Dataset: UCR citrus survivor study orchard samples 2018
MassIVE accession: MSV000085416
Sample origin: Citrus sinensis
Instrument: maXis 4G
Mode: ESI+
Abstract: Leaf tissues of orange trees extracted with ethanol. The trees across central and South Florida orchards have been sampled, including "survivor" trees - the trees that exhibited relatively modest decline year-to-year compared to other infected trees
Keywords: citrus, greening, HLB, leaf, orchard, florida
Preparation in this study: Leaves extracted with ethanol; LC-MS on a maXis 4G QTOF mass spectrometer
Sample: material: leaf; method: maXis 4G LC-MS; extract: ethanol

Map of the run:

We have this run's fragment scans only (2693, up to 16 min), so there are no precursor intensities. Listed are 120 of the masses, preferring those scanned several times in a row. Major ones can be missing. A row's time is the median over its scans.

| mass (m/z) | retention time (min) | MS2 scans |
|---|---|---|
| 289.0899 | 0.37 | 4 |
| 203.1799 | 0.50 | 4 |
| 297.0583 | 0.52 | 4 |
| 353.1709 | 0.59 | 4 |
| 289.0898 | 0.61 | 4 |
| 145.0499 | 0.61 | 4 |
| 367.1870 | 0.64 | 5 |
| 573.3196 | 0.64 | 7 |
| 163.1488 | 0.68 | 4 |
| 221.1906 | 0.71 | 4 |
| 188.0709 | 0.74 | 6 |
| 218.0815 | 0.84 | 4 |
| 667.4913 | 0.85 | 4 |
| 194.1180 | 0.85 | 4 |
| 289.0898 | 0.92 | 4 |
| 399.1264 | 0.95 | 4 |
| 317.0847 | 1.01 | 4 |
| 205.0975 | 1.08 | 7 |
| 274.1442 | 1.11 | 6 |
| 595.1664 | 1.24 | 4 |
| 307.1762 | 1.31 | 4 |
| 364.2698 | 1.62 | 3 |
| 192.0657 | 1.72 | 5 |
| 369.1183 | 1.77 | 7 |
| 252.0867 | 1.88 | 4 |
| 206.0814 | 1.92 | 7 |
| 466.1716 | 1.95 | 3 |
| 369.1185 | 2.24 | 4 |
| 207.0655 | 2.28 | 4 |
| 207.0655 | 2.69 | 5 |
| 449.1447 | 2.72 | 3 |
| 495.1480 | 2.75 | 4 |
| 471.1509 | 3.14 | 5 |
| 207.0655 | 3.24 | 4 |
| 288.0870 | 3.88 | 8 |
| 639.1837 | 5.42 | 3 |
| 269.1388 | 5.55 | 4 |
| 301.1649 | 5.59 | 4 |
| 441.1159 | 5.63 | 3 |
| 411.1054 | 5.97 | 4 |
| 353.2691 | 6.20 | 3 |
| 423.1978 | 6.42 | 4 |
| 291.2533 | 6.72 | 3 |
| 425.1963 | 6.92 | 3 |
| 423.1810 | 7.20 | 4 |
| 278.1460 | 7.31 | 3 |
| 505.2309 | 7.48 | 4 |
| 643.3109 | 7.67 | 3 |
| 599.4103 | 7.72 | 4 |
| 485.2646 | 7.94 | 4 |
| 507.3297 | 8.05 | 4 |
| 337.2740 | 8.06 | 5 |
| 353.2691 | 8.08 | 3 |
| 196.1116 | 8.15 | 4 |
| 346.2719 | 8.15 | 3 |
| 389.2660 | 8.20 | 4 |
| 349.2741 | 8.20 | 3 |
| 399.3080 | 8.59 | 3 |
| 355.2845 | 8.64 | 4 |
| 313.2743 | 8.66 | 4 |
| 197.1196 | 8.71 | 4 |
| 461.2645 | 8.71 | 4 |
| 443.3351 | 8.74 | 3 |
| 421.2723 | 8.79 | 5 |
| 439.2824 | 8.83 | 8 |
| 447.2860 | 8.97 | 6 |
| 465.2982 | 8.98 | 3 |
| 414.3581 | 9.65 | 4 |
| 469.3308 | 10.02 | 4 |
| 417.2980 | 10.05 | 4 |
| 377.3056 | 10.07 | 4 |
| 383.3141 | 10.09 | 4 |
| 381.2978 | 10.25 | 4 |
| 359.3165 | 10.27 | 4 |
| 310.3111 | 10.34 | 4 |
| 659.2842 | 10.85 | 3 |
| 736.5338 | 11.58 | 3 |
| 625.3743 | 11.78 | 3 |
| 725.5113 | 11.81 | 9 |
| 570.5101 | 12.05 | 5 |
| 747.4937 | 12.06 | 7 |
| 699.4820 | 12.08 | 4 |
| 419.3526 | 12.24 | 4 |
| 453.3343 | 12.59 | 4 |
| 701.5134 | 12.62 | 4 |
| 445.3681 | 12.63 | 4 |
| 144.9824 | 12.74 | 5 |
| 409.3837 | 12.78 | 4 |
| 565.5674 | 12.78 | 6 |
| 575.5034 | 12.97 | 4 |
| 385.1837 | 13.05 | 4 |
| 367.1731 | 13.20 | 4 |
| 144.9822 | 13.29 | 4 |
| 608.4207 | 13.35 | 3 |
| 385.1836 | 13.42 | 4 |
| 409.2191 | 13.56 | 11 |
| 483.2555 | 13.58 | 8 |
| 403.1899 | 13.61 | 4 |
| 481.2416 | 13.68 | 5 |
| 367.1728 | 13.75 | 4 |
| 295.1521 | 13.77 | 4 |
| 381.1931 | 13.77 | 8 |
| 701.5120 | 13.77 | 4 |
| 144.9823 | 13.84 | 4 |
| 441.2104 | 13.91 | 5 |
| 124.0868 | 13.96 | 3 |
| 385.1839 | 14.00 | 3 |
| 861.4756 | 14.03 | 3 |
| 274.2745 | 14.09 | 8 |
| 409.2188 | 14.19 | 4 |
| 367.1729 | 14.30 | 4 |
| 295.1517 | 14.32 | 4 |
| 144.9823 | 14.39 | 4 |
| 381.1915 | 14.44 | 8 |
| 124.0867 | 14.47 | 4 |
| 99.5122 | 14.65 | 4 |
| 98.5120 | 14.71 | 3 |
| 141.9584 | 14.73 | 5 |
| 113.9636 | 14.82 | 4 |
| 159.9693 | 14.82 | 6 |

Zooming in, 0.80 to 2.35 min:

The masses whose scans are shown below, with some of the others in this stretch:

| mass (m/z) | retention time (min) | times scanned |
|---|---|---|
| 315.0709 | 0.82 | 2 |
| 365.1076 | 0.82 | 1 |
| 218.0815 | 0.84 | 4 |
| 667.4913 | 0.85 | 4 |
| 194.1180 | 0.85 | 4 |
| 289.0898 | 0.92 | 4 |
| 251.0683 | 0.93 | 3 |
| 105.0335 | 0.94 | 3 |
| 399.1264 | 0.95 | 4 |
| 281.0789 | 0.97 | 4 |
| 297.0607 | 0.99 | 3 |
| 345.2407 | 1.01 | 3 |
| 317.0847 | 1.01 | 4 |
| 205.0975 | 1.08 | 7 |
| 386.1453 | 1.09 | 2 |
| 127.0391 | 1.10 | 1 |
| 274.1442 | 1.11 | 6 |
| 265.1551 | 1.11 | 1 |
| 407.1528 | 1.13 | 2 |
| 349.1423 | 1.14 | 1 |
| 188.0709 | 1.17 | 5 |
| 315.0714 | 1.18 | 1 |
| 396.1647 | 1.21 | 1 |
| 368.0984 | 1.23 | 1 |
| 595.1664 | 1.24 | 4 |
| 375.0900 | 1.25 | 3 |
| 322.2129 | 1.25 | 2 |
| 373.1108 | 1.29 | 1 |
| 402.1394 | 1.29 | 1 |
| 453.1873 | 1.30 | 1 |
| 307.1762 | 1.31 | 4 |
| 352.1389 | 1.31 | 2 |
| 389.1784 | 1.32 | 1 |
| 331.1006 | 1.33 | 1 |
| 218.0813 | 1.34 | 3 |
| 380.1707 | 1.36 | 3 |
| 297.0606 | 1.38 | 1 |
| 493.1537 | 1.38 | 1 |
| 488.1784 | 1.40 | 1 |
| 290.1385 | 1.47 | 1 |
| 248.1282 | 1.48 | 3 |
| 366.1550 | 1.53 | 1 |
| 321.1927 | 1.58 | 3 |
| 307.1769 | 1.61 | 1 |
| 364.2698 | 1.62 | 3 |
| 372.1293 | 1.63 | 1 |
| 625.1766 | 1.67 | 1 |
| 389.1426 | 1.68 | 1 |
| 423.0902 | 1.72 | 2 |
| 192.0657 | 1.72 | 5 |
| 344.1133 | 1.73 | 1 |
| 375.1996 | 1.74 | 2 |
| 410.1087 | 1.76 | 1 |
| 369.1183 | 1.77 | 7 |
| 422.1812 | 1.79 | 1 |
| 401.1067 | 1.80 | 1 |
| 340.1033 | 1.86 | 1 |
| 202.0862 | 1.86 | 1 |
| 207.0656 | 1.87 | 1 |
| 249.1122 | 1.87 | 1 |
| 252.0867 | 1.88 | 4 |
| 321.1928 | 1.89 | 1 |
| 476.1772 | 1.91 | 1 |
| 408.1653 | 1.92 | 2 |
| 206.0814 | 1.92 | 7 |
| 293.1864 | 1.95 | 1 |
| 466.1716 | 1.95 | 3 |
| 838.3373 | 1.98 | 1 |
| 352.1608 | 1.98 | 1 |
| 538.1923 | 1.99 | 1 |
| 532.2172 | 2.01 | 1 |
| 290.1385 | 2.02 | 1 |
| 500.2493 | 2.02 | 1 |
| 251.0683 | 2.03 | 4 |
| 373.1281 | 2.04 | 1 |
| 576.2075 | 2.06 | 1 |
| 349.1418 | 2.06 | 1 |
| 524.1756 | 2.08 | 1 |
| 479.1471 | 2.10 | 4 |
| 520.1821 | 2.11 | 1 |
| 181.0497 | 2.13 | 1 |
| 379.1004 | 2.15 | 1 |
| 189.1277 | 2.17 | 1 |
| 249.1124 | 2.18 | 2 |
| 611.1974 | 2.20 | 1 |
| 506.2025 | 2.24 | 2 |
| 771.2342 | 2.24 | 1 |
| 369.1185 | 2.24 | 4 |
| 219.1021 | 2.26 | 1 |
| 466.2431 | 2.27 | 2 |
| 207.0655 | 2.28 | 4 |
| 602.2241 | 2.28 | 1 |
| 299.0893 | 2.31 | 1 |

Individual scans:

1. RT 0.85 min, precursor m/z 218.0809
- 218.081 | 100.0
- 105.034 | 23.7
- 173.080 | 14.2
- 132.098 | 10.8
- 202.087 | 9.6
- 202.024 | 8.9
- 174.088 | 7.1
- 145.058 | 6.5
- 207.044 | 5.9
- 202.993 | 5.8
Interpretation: Best ion formula, uncertain: C12H12NO3+. A better scan would help confirm this.

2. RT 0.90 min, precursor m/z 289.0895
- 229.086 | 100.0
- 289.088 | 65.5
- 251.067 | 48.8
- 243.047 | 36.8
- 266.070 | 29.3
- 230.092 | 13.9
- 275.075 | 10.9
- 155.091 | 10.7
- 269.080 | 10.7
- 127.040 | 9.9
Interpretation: Mass differences fit C2H6O to 243.047.

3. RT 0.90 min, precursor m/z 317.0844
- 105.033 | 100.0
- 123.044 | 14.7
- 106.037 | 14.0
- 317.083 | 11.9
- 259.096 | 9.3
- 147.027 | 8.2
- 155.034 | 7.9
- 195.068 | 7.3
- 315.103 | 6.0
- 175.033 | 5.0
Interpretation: Fragments with one fitting formula: 155.034 C7H7O4+, 123.044 C7H7O2+.

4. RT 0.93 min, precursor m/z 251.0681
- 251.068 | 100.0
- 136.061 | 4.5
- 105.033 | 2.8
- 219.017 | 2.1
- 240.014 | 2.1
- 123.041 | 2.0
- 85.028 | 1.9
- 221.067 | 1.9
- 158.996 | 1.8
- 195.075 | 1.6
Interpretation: Best ion formula, uncertain: C14H12NaO3+. Possibly formed in the source.

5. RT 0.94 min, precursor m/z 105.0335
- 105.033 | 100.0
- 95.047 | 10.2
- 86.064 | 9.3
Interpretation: Composition C7H5O+; not identified further. A better scan would help confirm this.

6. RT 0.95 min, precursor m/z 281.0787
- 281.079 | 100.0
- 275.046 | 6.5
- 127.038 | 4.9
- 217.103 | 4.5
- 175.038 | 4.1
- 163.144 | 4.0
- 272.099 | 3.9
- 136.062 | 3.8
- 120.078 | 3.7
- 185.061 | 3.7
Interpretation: Best ion formula, uncertain: C15H14NaO4+. A better scan would help confirm this.

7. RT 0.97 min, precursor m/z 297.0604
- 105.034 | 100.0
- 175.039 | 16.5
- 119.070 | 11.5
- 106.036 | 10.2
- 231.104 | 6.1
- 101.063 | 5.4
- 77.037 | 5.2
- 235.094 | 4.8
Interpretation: Best ion formula, uncertain: C13H13O8+. Confidence 0.68.
Peak assignments:
  m/z 105.034 C7H5O+ (C6H8O7 lost)
  m/z 175.039 C10H7O3+ (C3H6O5 lost)

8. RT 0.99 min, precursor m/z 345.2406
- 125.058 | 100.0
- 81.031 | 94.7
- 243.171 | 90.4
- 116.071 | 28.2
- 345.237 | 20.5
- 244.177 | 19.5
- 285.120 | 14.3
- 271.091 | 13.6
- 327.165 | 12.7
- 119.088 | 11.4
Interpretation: Best ion formula, uncertain: C20H34NaO3+. A better scan would help confirm this.

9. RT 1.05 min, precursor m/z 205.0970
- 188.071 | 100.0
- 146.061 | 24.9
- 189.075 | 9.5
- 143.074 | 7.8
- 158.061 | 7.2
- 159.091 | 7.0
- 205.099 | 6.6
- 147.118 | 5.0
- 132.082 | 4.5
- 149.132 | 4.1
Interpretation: C11H13N2O2+; most likely C11H12N2O2 as [M+H]+. No structure assigned. A better scan would help confirm this. Confidence 0.84.
Candidates for C11H12N2O2 [M+H]+, with the chance of each:
  Tryptophan, NC(Cc1c[nH]c2ccccc12)C(=O)O, p=32%
  not listed, p=68%
Peak assignments:
  m/z 132.082 C9H10N+ (C2H3NO2 lost)
  m/z 158.061 C10H8NO+ (CH5NO lost)
  m/z 159.091 C10H11N2+ (CH2O2 lost)
  m/z 188.071 C11H10NO2+ (NH3 lost)
  m/z 205.099 C11H13N2O2+ (precursor)

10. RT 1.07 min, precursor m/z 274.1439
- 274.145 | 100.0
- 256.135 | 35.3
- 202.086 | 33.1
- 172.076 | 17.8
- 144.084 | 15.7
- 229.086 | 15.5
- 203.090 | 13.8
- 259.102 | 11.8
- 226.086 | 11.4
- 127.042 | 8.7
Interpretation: Composition C16H20NO3+; not identified further.

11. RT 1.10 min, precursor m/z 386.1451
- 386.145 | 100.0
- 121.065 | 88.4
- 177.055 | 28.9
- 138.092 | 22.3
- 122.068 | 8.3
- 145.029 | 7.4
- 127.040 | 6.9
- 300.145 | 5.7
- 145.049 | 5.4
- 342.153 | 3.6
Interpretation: C17H24NO9+; most likely C17H23NO9 as [M+H]+. No structure assigned. Confidence 0.91.
Candidates for C17H23NO9 [M+H]+, with the chance of each:
  NCCc1ccc(OC2OC(COC(=O)CC(=O)O)C(O)C(O)C2O)cc1 (in silico), p=21%
  not listed, p=79%
Peak assignments:
  m/z 121.065 C8H9O+
  m/z 138.092 C8H12NO+
  m/z 145.029 C9H5O2+
  m/z 145.049 C6H9O4+
  m/z 177.055 C10H9O3+
  m/z 300.145 C14H22NO6+ (C3H2O3 lost)
  m/z 386.145 C17H24NO9+ (precursor)

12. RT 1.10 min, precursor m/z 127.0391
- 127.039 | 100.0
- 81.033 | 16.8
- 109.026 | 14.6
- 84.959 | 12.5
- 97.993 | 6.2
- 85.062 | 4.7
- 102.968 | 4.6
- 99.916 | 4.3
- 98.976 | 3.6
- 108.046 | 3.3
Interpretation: Mass differences fit CH2O2 to 81.033.

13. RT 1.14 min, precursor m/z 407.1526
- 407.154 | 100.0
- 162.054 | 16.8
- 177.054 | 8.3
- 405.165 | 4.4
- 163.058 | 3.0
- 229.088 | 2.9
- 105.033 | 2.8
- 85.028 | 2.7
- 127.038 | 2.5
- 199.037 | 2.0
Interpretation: Fragments with one fitting formula: 85.028 C4H5O2+.

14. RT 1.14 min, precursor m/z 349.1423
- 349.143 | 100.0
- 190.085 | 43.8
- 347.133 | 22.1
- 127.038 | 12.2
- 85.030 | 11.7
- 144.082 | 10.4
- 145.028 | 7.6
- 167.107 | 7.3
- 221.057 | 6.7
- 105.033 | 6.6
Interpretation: Best ion formula, uncertain: C20H22NaO4+. This ion alone may not settle the call.

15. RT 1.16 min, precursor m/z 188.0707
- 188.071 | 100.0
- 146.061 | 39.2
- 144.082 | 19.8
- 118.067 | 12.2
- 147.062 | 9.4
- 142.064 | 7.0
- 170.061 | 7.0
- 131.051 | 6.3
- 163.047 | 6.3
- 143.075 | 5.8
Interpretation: Composition C11H10NO2+; not identified further.

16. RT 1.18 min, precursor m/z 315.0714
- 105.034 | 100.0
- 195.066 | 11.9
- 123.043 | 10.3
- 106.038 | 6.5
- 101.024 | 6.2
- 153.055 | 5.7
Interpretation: Tentatively 2-benzoyloxy-3,4,5-trihydroxyhexanedioic acid, O=C(OC(C(=O)O)C(O)C(O)C(O)C(=O)O)c1ccccc1 (C13H14O9, [M+H]+). Confidence 0.62.
Candidates for C13H14O9 [M+H]+, with the chance of each:
  2-benzoyloxy-3,4,5-trihydroxyhexanedioic acid, O=C(OC(C(=O)O)C(O)C(O)C(O)C(=O)O)c1ccccc1, p=62%
  not listed, p=38%
Peak assignments:
  m/z 101.024 C4H5O3+
  m/z 105.034 C7H5O+
  m/z 123.043 C7H7O2+ (C6H8O7 lost)
  m/z 153.055 C8H9O3+ (C5H6O6 lost)
  m/z 195.066 C10H11O4+ (C3H4O5 lost)

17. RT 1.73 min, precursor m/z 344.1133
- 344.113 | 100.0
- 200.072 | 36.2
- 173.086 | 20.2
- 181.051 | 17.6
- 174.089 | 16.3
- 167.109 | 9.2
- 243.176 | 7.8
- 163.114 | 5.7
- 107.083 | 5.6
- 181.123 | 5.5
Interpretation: No annotation.

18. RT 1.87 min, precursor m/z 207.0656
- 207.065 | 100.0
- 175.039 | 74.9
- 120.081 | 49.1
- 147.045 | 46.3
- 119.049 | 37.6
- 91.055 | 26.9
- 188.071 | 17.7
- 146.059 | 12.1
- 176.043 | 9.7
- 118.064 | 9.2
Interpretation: Mass differences fit CH4O to 175.039, C2H4O2 to 147.045.

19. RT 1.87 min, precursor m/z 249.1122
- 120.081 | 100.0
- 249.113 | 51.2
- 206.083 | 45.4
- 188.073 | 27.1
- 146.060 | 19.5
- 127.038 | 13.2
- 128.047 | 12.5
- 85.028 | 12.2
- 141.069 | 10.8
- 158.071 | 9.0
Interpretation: Fragments with one fitting formula: 158.071 C9H8N3+, 120.081 C8H10N+. Possible markers: 120.081 (phenylalanine immonium).

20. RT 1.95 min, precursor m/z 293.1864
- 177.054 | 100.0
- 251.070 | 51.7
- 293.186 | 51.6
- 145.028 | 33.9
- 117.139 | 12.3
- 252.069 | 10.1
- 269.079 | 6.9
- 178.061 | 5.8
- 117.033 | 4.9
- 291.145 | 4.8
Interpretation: C16H25N2O3+; most likely C16H24N2O3 as [M+H]+. No structure assigned. Confidence 0.83. Likely class: Cinnamic acids and derivatives. A better scan would help confirm this.
Candidates for C16H24N2O3 [M+H]+, with the chance of each:
  CNCCCCCNC(=O)C=Cc1ccc(O)c(OC)c1 (in silico), p=11%
  COc1cc(C=CC(=O)NCCCCCCN)ccc1O (in silico), p=7%
  not listed, p=82%
Peak assignments:
  m/z 117.033 C8H5O+ (C8H20N2O2 lost)
  m/z 117.139 C6H17N2+ (C10H8O3 lost)
  m/z 145.028 C9H5O2+
  m/z 177.054 C10H9O3+ (C6H16N2 lost)
  m/z 293.186 C16H25N2O3+ (precursor)

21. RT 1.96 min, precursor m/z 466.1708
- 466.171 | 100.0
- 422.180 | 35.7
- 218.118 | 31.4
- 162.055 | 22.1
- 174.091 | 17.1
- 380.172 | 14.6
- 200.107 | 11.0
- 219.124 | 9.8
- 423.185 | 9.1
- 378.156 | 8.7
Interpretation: Mass differences fit CO2 to 422.180.

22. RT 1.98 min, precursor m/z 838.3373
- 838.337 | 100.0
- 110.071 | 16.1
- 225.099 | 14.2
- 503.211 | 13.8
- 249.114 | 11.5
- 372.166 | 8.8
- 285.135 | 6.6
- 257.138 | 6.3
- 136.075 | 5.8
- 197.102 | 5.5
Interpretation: Best ion formula, uncertain: C38H48N9O13+. Confidence 0.57.
Peak assignments:
  m/z 110.071 C5H8N3+
  m/z 136.075 C8H10NO+
  m/z 197.102 C7H17O6+
  m/z 225.099 C9H13N4O3+
  m/z 249.114 C15H13N4+
  m/z 257.138 C13H21O5+
  m/z 838.337 C38H48N9O13+ (precursor)

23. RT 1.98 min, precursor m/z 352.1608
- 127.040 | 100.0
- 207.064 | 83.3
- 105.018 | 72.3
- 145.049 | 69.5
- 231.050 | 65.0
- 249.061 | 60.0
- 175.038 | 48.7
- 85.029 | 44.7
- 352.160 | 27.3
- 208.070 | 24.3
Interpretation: Best ion formula, uncertain: C14H26NO9+. Confidence 0.68.
Candidates for C14H25NO9 [M+H]+, with the chance of each:
  COC1OC(COC(=O)CNC(=O)OC(C)(C)C)C(O)C(O)C1O, p=14%
  not listed, p=86%
Peak assignments:
  m/z 85.029 C4H5O2+
  m/z 105.018 C3H5O4+
  m/z 127.040 C6H7O3+
  m/z 145.049 C6H9O4+
  m/z 175.038 C10H7O3+
  m/z 249.061 C9H13O8+ (C5H13NO lost)
  m/z 352.160 C14H26NO9+ (precursor)

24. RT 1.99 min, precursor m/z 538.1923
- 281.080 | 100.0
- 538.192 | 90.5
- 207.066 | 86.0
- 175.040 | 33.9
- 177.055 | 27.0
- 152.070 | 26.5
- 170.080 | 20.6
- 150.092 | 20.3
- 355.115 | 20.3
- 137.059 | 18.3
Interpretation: C25H32NO12+; most likely C25H31NO12 as [M+H]+. No structure assigned. Confidence 0.94.
Candidates for C25H31NO12 [M+H]+, with the chance of each:
  COc1cc(C=CC(=O)OCC2OC(OCc3cnc(C)c(O)c3CO)C(O)C(O)C2O)cc(OC)c1O (in silico), p=18%
  not listed, p=82%
Peak assignments:
  m/z 137.059 C8H9O2+
  m/z 150.092 C9H12NO+
  m/z 152.070 C8H10NO2+
  m/z 175.040 C10H7O3+
  m/z 177.055 C10H9O3+
  m/z 207.066 C11H11O4+
  m/z 538.192 C25H32NO12+ (precursor)

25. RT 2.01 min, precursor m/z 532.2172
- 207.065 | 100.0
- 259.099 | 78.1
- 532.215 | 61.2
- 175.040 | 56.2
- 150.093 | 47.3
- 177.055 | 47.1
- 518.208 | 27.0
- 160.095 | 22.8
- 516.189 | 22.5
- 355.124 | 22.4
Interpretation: No annotation.

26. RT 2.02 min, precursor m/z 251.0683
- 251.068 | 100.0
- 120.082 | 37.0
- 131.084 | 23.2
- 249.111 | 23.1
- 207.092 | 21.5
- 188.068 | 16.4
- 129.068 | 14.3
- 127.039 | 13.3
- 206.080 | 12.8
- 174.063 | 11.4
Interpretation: Fragments with one fitting formula: 127.039 C6H7O3+.

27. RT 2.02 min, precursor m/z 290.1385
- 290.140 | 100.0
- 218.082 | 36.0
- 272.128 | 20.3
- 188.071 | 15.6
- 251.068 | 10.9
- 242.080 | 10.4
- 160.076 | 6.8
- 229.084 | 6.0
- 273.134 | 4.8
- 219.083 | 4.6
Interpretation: C16H20NO4+; most likely C16H19NO4 as [M+H]+. No structure assigned. Confidence 0.88. Likely class: Quinolines and derivatives.
Candidates for C16H19NO4 [M+H]+, with the chance of each:
  Balfourodine, COc1cccc2c(=O)c3c(n(C)c12)OC(C(C)(C)O)C3, p=12%
  COc1cccc2c3c(c(=O)n(C)c12)CC(C(C)(C)O)O3, p=12%
  COc1c2c(nc3c(OC)cccc13)OC(C)(C)C(O)C2, p=7%
  COc1c2c(nc3c(OC)cccc13)OC(C(C)(C)O)C2, p=4%
  not listed, p=65%
Peak assignments:
  m/z 160.076 C10H10NO+ (C6H10O3 lost)
  m/z 188.071 C11H10NO2+ (C5H10O2 lost)
  m/z 218.082 C12H12NO3+ (C4H8O lost)
  m/z 272.128 C16H18NO3+ (H2O lost)
  m/z 290.140 C16H20NO4+ (precursor)

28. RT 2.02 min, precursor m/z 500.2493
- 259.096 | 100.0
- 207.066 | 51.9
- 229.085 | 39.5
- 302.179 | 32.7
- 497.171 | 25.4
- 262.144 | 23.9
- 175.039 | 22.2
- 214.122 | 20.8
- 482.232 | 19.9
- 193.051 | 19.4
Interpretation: Best ion formula, uncertain: C24H38NO10+. Confidence 0.60.
Peak assignments:
  m/z 175.039 C10H7O3+
  m/z 193.051 C10H9O4+
  m/z 207.066 C11H11O4+
  m/z 214.122 C14H16NO+
  m/z 229.085 C14H13O3+
  m/z 259.096 C15H15O4+
  m/z 262.144 C15H20NO3+

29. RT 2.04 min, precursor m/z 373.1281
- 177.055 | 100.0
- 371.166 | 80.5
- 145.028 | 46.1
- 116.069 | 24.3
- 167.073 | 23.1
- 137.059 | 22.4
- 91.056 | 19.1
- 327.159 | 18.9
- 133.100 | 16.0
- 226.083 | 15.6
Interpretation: Best ion formula, uncertain: C20H21O7+.

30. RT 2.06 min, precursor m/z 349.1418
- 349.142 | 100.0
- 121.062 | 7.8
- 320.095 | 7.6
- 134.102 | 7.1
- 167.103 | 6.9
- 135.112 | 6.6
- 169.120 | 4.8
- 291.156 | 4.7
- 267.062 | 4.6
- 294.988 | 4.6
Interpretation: Composition C20H22NaO4+; not identified further. This ion alone may not settle the call.

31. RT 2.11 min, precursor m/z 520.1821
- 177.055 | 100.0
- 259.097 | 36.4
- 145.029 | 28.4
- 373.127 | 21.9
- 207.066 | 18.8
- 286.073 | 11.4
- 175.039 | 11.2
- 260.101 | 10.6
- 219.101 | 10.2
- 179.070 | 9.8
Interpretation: Composition C25H30NO11+; not identified further. Confidence 0.94. Likely class: Carboxylic acids and derivatives. A better scan would help confirm this.
Peak assignments:
  m/z 145.029 C9H5O2+
  m/z 175.039 C10H7O3+
  m/z 177.055 C10H9O3+
  m/z 179.070 C10H11O3+
  m/z 207.066 C11H11O4+
  m/z 219.101 C13H15O3+
  m/z 259.097 C15H15O4+
  m/z 373.127 C20H21O7+ (C5H9NO4 lost)

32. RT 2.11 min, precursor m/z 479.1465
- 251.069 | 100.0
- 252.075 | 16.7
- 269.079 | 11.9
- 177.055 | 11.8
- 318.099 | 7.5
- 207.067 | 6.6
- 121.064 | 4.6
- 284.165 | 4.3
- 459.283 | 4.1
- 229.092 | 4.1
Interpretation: Composition C28H24NaO6+; not identified further. A better scan would help confirm this. Confidence 0.95.
Peak assignments:
  m/z 121.064 C8H9O+
  m/z 177.055 C10H9O3+
  m/z 251.069 C14H12NaO3+
  m/z 269.079 C14H14NaO4+

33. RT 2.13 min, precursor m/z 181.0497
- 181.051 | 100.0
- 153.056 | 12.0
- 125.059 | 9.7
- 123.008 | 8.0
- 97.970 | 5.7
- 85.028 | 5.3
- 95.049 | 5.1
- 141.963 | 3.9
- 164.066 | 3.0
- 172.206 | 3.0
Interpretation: Mass differences fit C3H2O3 to 95.049. Fragments with one fitting formula: 95.049 C6H7O+, 85.028 C4H5O2+.

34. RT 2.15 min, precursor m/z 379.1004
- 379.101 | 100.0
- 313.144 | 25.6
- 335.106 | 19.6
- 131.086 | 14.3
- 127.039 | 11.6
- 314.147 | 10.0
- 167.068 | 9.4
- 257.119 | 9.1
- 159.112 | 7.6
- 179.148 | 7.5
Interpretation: Best ion formula, uncertain: C16H20NaO9+. A better scan would help confirm this.

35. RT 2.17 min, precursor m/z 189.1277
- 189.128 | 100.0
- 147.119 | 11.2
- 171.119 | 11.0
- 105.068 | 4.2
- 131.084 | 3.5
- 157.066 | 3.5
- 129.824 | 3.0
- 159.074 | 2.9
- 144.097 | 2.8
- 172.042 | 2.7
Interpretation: Composition C13H17O+; not identified further. A better scan would help confirm this.

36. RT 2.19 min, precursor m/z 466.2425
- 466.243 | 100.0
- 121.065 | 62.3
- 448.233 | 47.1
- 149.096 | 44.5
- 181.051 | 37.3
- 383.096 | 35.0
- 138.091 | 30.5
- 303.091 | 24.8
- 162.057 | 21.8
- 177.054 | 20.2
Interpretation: C24H36NO8+; most likely C24H35NO8 as [M+H]+. No structure assigned. A better scan would help confirm this. Confidence 0.84.
Peak assignments:
  m/z 121.065 C8H9O+
  m/z 138.091 C8H12NO+
  m/z 149.096 C10H13O+
  m/z 177.054 C10H9O3+
  m/z 448.233 C24H34NO7+ (H2O lost)
  m/z 466.243 C24H36NO8+ (precursor)

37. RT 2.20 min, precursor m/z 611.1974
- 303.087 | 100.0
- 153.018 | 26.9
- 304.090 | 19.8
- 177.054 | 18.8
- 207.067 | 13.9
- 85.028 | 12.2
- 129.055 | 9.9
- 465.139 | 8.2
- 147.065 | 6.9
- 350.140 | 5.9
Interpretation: Tentatively Hesperidin, COc1ccc(C2CC(=O)c3c(O)cc(OC4OC(COC5OC(C)C(O)C(O)C5O)C(O)C(O)C4O)cc3O2)cc1O or a related isomer (C28H34O15, [M+H]+). Confidence 0.66. Likely class: Flavonoids.
Peak assignments:
  m/z 85.028 C4H5O2+
  m/z 129.055 C6H9O3+
  m/z 147.065 C6H11O4+
  m/z 153.018 C7H5O4+
  m/z 177.054 C10H9O3+
  m/z 303.087 C16H15O6+
  m/z 465.139 C22H25O11+ (C6H10O4 lost)

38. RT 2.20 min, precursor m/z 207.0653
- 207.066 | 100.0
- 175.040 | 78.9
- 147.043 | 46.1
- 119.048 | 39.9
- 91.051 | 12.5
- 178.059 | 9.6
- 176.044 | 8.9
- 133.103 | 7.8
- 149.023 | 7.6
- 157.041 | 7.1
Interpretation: Composition C11H11O4+; not identified further. A better scan would help confirm this. Confidence 0.98.
Peak assignments:
  m/z 119.048 C8H7O+ (C3H4O3 lost)
  m/z 149.023 C8H5O3+ (C3H6O lost)
  m/z 175.040 C10H7O3+ (CH4O lost)
  m/z 207.066 C11H11O4+ (precursor)

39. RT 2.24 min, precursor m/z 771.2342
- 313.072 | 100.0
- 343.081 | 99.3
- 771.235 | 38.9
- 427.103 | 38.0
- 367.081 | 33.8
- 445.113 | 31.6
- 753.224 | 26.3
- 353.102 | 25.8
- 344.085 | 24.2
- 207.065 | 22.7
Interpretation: Tentatively 7-O-[alpha-rhamnosyl-(1->2)-glucosyl]isoscoparin, COc1cc(-c2cc(=O)c3c(O)c(C4OC(CO)C(O)C(O)C4O)c(OC4OC(CO)C(O)C(O)C4OC4OC(C)C(O)C(O)C4O)cc3o2)ccc1O or a related isomer (C34H42O20, [M+H]+). Confidence 0.52. Likely class: Flavonoids.
Peak assignments:
  m/z 207.065 C11H11O4+
  m/z 313.072 C17H13O6+
  m/z 343.081 C18H15O7+
  m/z 353.102 C20H17O6+
  m/z 367.081 C20H15O7+
  m/z 427.103 C22H19O9+
  m/z 445.113 C22H21O10+
  m/z 753.224 C34H41O19+ (H2O lost)
  m/z 771.235 C34H43O20+ (precursor)

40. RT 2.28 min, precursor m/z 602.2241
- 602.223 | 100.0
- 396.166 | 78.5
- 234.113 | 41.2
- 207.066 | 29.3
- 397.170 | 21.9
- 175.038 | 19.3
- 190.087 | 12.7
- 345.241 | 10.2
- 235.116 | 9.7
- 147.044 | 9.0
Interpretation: Best ion formula, uncertain: C30H36NO12+. Confidence 0.53.
Peak assignments:
  m/z 147.044 C9H7O2+
  m/z 190.087 C11H12NO2+
  m/z 207.066 C11H11O4+
  m/z 234.113 C13H16NO3+
  m/z 396.166 C19H26NO8+
  m/z 602.223 C30H36NO12+ (precursor)

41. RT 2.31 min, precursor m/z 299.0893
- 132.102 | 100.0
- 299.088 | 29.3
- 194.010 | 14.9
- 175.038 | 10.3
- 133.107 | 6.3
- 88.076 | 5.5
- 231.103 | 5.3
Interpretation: Best ion formula, uncertain: C15H16NaO5+. A better scan would help confirm this. Some main peaks are unassigned, so the spectrum may be mixed.

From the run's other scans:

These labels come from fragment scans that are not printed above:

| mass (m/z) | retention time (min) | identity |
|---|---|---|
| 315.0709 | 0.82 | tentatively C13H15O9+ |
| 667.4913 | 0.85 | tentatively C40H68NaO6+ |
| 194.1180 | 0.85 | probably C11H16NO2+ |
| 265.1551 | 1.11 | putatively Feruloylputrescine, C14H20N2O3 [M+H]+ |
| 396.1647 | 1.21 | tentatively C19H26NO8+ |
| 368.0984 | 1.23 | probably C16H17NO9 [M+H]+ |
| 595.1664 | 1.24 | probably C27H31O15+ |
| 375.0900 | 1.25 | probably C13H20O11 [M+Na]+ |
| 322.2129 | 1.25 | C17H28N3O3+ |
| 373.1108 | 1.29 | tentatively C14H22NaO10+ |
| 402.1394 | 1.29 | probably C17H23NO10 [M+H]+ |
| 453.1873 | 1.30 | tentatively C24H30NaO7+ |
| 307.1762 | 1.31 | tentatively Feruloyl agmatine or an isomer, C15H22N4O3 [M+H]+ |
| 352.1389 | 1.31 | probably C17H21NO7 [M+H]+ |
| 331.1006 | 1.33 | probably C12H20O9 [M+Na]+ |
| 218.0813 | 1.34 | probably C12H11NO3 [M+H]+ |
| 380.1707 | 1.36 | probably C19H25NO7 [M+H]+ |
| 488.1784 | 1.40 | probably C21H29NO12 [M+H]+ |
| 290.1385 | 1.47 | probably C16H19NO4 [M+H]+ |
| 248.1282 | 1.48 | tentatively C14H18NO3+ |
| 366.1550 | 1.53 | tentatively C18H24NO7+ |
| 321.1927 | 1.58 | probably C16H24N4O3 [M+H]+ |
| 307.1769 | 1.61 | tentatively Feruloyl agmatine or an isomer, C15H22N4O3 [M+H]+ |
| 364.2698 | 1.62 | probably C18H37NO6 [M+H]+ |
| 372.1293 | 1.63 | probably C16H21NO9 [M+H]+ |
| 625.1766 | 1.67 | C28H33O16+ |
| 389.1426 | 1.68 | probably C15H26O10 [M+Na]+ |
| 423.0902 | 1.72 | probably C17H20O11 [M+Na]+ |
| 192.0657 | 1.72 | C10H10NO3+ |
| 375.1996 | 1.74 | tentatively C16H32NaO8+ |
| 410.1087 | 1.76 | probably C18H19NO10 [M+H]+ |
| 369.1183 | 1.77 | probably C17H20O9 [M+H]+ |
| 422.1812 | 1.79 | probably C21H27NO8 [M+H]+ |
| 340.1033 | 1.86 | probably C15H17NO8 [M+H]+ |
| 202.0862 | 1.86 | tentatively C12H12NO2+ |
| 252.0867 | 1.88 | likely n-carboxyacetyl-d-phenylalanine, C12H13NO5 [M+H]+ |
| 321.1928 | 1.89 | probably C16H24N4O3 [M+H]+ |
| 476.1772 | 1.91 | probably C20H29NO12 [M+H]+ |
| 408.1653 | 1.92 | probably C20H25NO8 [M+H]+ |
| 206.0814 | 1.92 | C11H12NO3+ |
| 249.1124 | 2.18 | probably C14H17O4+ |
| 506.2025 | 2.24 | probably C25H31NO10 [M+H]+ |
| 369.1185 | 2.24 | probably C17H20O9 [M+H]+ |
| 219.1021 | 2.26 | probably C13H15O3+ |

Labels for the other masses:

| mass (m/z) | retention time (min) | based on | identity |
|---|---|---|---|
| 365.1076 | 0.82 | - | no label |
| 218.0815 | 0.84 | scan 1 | tentatively C12H12NO3+ |
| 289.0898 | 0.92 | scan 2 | no label |
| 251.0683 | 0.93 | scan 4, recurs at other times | tentatively C14H12NaO3+ (perhaps background, or a peak's tail) |
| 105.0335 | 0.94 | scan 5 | probably C7H5O+ |
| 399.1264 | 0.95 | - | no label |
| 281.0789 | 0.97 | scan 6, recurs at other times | tentatively C15H14NaO4+ (perhaps background, or a peak's tail) |
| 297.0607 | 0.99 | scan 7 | tentatively C13H13O8+ |
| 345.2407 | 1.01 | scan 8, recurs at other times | tentatively C20H34NaO3+ (perhaps background, or a peak's tail) |
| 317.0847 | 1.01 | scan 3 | no label |
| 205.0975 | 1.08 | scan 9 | probably C11H12N2O2 [M+H]+ |
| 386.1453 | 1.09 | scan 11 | probably C17H23NO9 [M+H]+ |
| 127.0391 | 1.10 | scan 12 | no label |
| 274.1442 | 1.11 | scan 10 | probably C16H20NO3+ |
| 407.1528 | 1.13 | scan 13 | no label |
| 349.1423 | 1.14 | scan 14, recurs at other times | tentatively C20H22NaO4+ (perhaps background, or a peak's tail) |
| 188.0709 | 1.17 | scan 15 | probably C11H10NO2+ |
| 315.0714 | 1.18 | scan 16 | tentatively 2-benzoyloxy-3,4,5-trihydroxyhexanedioic acid, C13H14O9 [M+H]+ |
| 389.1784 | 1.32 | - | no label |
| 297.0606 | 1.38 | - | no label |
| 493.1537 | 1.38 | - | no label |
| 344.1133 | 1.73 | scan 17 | no label |
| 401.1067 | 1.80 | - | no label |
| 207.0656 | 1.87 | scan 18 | no label |
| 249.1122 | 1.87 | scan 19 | no label |
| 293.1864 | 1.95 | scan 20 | probably C16H24N2O3 [M+H]+ |
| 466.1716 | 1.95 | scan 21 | no label |
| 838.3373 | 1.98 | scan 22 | tentatively C38H48N9O13+ |
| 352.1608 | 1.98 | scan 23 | tentatively C14H26NO9+ |
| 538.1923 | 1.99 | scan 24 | probably C25H31NO12 [M+H]+ |
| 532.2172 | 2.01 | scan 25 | no label |
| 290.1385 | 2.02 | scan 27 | probably C16H19NO4 [M+H]+ |
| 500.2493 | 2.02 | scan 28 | tentatively C24H38NO10+ |
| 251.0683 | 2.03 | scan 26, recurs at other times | no label (perhaps background, or a peak's tail) |
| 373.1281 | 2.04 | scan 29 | tentatively C20H21O7+ |
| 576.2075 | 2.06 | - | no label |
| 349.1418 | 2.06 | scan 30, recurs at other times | probably C20H22NaO4+ (perhaps background, or a peak's tail) |
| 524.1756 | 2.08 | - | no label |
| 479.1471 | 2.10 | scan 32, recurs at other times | probably C28H24NaO6+ (perhaps background, or a peak's tail) |
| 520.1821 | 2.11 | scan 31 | probably C25H30NO11+ |
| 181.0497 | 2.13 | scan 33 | no label |
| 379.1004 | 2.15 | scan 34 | tentatively C16H20NaO9+ |
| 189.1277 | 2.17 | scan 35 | probably C13H17O+ |
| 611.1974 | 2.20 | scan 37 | tentatively Hesperidin or an isomer, C28H34O15 [M+H]+ |
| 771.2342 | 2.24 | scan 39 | tentatively 7-O-[alpha-rhamnosyl-(1->2)-glucosyl]isoscoparin or an isomer, C34H42O20 [M+H]+ |
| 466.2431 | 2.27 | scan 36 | probably C24H35NO8 [M+H]+ |
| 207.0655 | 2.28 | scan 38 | probably C11H11O4+ |
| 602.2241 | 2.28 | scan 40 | tentatively C30H36NO12+ |
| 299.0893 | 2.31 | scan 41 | tentatively C15H16NaO5+ (the spectrum may be mixed) |